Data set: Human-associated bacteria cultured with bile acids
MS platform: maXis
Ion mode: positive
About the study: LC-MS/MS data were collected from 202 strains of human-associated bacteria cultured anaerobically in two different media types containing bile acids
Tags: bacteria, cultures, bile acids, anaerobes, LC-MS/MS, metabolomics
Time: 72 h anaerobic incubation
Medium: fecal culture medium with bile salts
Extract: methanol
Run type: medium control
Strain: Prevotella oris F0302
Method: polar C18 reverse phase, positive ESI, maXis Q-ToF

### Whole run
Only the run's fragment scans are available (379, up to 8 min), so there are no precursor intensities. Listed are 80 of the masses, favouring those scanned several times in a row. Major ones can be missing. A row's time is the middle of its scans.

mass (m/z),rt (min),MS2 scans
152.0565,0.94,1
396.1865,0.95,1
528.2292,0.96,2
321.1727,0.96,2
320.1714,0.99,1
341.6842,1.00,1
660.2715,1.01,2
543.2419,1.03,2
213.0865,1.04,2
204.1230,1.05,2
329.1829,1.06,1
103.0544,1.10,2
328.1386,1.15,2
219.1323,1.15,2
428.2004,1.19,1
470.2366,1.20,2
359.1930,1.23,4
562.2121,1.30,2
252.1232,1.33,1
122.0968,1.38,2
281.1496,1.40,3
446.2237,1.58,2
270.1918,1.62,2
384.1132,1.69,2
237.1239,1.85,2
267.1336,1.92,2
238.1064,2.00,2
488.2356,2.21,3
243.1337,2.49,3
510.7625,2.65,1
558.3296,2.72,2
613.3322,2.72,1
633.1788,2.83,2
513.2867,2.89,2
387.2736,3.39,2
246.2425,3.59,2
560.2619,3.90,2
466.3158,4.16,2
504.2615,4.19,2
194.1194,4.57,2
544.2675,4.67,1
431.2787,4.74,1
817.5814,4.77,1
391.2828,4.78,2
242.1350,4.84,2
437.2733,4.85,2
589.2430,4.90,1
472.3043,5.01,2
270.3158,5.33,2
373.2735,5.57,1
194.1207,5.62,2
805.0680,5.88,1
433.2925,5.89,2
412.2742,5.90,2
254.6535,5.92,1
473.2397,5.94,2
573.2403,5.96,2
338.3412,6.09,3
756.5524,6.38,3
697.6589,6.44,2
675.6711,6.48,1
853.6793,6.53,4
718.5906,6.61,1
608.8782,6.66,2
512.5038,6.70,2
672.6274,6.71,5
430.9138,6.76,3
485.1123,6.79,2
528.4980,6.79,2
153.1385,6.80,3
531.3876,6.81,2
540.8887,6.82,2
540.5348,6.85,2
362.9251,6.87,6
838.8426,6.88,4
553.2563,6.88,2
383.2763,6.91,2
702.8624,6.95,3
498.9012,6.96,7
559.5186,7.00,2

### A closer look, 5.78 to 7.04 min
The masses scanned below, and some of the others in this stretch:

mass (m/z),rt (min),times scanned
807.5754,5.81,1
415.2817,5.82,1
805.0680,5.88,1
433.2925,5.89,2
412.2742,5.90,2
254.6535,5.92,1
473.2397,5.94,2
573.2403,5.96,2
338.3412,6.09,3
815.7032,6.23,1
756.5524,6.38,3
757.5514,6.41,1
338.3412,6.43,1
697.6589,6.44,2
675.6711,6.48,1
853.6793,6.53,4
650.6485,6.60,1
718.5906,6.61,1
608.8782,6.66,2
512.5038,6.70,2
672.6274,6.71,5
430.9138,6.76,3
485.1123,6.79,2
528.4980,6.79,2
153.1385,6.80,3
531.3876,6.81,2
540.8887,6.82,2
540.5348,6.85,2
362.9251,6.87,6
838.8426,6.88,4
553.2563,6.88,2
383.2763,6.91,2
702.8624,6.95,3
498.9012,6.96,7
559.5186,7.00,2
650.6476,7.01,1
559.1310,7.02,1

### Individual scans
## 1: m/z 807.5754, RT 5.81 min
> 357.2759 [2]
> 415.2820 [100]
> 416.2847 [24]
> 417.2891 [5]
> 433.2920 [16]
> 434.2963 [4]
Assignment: Ion formula C48H80NaO8+; adduct and structure open. (p = 0.97). Likely class: Steroids and steroid derivatives.
Peak formulas, by exact mass:
- 433.2920: C24H42NaO5+

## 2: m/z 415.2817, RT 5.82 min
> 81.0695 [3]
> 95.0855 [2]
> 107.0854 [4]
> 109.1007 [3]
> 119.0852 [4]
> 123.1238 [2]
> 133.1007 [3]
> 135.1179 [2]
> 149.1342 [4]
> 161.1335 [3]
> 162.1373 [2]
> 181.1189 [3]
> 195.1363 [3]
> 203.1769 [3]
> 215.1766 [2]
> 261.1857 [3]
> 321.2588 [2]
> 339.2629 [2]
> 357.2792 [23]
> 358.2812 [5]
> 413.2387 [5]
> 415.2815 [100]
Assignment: C24H40O4, [M+Na]+: Deoxycholic acid or an isomer (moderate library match). CC(CCC(=O)O)C1CCC2C3CCC4CC(O)CCC4(C)C3CC(O)C12C Could also be Isodeoxycholic acid (CC(CCC(=O)O)C1CCC2C3C(O)CC4CCCCC4(C)C3CC(O)C12C). Compound class: Lipids and lipid-like molecules / Steroids and steroid derivatives.
Peak formulas, by exact mass:
- 415.2815: C24H40NaO4+ (precursor)
- 357.2792: C24H37O2+
- 321.2588: C24H33+
- 195.1363: C10H20NaO2+
- 181.1189: C9H18NaO2+
- 133.1007: C10H13+
- 119.0852: C9H11+
- 109.1007: C8H13+
- 107.0854: C8H11+
- 95.0855: C7H11+
- 81.0695: C6H9+

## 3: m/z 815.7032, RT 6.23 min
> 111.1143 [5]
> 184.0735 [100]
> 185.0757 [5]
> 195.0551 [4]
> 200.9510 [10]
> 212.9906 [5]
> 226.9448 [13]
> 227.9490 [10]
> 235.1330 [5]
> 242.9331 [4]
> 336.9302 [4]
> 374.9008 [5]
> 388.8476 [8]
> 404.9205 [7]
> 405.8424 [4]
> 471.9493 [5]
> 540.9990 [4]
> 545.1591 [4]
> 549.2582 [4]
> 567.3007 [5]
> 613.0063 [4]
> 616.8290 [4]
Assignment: Lipid: SM 42:1;O2 (C47H95N2O6P, [M+H]+).
Peak formulas, by exact mass:
- 235.1330: C14H19O3+
- 184.0735: C5H15NO4P+

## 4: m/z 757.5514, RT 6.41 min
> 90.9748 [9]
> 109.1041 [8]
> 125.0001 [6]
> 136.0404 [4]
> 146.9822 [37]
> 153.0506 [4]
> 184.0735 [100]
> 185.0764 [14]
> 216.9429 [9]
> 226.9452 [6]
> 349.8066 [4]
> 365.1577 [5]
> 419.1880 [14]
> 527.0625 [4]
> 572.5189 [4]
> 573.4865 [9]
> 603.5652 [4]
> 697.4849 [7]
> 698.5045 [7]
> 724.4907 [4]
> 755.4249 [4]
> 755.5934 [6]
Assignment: Ion formula C41H78N2O8P+; adduct and structure open. (p = 0.93). Likely class: Glycerophospholipids.
Peak formulas, by exact mass:
- 184.0735: C5H15NO4P+
- 153.0506: C3H9N2O5+
- 125.0001: C2H6O4P+

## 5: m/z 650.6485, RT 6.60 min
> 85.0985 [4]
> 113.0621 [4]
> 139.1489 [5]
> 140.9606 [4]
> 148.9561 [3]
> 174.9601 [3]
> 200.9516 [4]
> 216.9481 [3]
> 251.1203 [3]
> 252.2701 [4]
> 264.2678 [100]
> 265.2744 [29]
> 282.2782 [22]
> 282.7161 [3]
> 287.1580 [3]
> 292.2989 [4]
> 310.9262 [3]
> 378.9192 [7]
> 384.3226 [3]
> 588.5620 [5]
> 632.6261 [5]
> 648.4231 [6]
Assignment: [M+H]+ of Cer 18:1;O2/24:0, C42H83NO3 (rule-based lipid annotation). Double-bond positions are not determined.
Peak formulas, by exact mass:
- 282.2782: C18H36NO+
- 264.2678: C18H34N+
- 139.1489: C10H19+

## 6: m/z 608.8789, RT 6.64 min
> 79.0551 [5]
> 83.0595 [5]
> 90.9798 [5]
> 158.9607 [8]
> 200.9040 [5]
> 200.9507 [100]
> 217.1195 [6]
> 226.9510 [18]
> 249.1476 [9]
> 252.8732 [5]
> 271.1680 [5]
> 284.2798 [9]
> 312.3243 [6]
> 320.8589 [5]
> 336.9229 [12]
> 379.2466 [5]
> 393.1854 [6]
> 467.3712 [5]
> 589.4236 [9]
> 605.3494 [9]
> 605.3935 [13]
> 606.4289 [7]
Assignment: Likely inorganic or metal-containing ion. This scan alone may not settle the call. (p = 0.64)

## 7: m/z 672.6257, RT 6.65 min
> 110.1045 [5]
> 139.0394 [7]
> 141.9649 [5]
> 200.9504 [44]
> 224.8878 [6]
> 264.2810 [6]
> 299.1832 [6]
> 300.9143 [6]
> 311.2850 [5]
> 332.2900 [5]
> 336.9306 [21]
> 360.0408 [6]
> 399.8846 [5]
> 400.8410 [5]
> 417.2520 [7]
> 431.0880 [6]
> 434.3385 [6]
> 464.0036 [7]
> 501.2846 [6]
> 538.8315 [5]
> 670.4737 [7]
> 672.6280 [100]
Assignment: Ion formula C42H83NNaO3+; adduct and structure open. Another ion of the same compound would help confirm this.

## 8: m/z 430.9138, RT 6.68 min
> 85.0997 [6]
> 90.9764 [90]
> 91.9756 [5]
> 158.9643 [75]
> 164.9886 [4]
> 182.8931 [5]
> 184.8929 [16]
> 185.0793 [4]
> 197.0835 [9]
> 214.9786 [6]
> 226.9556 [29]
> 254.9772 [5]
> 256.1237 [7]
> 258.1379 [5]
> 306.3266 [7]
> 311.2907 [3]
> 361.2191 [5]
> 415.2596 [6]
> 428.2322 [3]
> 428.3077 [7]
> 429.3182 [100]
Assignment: Likely salt cluster ion. (p = 0.80)

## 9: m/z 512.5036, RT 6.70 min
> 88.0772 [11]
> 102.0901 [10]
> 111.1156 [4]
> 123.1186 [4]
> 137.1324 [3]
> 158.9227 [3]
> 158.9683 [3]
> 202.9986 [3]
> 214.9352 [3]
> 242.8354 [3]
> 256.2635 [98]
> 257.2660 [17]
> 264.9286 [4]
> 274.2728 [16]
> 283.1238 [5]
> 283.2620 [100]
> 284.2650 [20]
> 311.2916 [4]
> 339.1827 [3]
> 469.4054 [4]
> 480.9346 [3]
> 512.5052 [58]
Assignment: Ion formula C32H66NO3+; adduct and structure open. This scan alone may not settle the call. (p = 0.94).
Peak formulas, by exact mass:
- 512.5052: C32H66NO3+ (precursor)
- 283.2620: C18H35O2+
- 274.2728: C16H36NO2+
- 256.2635: C16H34NO+

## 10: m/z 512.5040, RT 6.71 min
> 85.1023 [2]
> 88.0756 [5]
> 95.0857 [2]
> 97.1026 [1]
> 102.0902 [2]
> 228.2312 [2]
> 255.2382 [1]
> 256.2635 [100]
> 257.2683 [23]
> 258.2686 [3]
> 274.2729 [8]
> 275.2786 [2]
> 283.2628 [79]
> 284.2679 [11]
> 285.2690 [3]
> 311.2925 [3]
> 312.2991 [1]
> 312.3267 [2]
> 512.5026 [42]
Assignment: Ion formula C32H66NO3+; adduct and structure open. (p = 0.99).
Peak formulas, by exact mass:
- 512.5026: C32H66NO3+ (precursor)
- 283.2628: C18H35O2+
- 274.2729: C16H36NO2+
- 256.2635: C16H34NO+
- 88.0756: C4H10NO+

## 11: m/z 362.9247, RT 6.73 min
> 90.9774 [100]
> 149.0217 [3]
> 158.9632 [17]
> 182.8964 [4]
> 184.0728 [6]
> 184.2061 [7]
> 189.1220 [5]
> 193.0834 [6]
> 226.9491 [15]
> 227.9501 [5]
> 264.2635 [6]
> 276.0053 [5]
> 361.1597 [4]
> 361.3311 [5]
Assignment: Likely salt cluster ion. (p = 0.80)

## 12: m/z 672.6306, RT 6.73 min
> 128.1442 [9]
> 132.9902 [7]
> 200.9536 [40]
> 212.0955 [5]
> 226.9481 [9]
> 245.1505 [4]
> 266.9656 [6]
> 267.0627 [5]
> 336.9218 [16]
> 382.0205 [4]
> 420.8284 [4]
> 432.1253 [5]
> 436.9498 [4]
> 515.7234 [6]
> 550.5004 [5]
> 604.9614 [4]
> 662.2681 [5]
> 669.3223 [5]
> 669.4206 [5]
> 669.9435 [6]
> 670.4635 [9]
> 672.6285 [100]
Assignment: Tentative composition C42H83NNaO3+. Another ion of the same compound would help confirm this.

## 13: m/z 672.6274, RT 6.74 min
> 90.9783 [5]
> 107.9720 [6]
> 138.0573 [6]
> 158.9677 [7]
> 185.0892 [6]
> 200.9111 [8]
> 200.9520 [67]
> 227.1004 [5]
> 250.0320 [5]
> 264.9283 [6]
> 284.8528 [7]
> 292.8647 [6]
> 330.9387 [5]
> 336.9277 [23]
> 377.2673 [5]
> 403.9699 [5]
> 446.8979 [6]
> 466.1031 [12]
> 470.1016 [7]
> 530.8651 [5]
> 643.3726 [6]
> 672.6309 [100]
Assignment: Likely inorganic or metal-containing ion. (p = 0.65)

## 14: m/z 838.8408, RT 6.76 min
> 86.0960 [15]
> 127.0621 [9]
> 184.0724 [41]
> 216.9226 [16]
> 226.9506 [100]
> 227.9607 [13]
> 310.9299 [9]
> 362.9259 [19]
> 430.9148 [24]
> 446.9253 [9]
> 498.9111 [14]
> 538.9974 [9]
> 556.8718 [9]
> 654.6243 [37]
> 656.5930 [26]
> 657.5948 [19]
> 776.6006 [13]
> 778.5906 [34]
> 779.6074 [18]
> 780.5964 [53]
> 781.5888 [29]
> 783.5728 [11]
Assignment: Likely salt cluster ion. This scan alone may not settle the call. (p = 0.88)

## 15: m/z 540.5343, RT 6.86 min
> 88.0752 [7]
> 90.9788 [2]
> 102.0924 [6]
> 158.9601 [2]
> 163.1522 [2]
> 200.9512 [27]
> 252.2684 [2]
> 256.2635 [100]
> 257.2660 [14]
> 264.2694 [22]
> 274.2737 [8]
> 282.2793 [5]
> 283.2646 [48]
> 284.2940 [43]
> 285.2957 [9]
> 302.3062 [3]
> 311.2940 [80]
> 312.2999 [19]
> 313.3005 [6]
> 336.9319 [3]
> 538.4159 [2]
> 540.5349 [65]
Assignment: Ion formula C34H70NO3+; adduct and structure open. (p = 0.99).
Peak formulas, by exact mass:
- 540.5349: C34H70NO3+ (precursor)
- 311.2940: C20H39O2+
- 284.2940: C18H38NO+
- 283.2646: C18H35O2+
- 282.2793: C18H36NO+
- 274.2737: C16H36NO2+
- 264.2694: C18H34N+
- 256.2635: C16H34NO+
- 88.0752: C4H10NO+

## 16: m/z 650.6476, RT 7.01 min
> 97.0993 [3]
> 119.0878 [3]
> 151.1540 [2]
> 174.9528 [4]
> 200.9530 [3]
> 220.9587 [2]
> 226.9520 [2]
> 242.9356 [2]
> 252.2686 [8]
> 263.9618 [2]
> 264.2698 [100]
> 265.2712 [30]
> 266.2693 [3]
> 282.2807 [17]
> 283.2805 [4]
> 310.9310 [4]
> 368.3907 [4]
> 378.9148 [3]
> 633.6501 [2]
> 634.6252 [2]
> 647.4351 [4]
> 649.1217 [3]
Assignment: The fragments point to ceramide: Cer 18:1;O2/24:0, C42H83NO3, [M+H]+.
Peak formulas, by exact mass:
- 282.2807: C18H36NO+
- 264.2698: C18H34N+
- 252.2686: C17H34N+

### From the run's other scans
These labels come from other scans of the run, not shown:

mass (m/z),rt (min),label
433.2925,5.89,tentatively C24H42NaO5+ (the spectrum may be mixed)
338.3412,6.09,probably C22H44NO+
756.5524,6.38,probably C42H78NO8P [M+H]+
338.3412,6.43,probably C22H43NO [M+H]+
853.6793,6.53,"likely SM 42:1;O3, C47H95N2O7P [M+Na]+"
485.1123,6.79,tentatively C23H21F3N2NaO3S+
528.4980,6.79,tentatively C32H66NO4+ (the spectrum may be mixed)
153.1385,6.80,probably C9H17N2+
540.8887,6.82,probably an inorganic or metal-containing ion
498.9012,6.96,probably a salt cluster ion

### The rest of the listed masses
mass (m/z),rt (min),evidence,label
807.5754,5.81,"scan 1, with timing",probably [2M+Na]+ of the molecule that gives 415.2817 (tentatively Deoxycholic acid or an isomer)
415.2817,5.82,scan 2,"tentatively Deoxycholic acid or an isomer, C24H40O4 [M+Na]+"
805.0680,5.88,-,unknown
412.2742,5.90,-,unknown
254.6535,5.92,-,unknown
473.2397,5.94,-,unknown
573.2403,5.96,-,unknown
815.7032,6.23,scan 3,"SM 42:1;O2, C47H95N2O6P [M+H]+"
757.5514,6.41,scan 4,C41H78N2O8P+
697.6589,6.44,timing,probably [2M+Na]+ of the molecule that gives 338.3412 (C22H43NO)
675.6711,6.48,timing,probably [2M+H]+ of the molecule that gives 338.3412 (C22H43NO)
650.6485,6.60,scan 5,"Cer 18:1;O2/24:0, C42H83NO3 [M+H]+"
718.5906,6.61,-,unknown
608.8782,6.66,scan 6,probably an inorganic or metal-containing ion
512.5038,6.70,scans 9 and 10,probably C32H66NO3+
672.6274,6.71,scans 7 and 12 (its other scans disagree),probably C42H83NNaO3+
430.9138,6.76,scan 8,probably a salt cluster ion
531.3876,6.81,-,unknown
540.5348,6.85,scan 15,C34H70NO3+
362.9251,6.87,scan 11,probably a salt cluster ion
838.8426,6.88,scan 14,probably a salt cluster ion
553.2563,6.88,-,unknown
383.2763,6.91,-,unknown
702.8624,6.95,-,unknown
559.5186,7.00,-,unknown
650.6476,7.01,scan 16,"Cer 18:1;O2/24:0, C42H83NO3 [M+H]+"
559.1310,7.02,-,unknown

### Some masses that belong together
- At 5.82 min, 2 masses probably come from one molecule, tentatively Deoxycholic acid or an isomer (C24H40O4): 415.2817 [M+Na]+ and 807.5754 [2M+Na]+.
- At 6.43 min, 3 masses probably come from one molecule, C22H43NO: 338.3412 [M+H]+, 675.6711 [2M+H]+ and 697.6589 [2M+Na]+.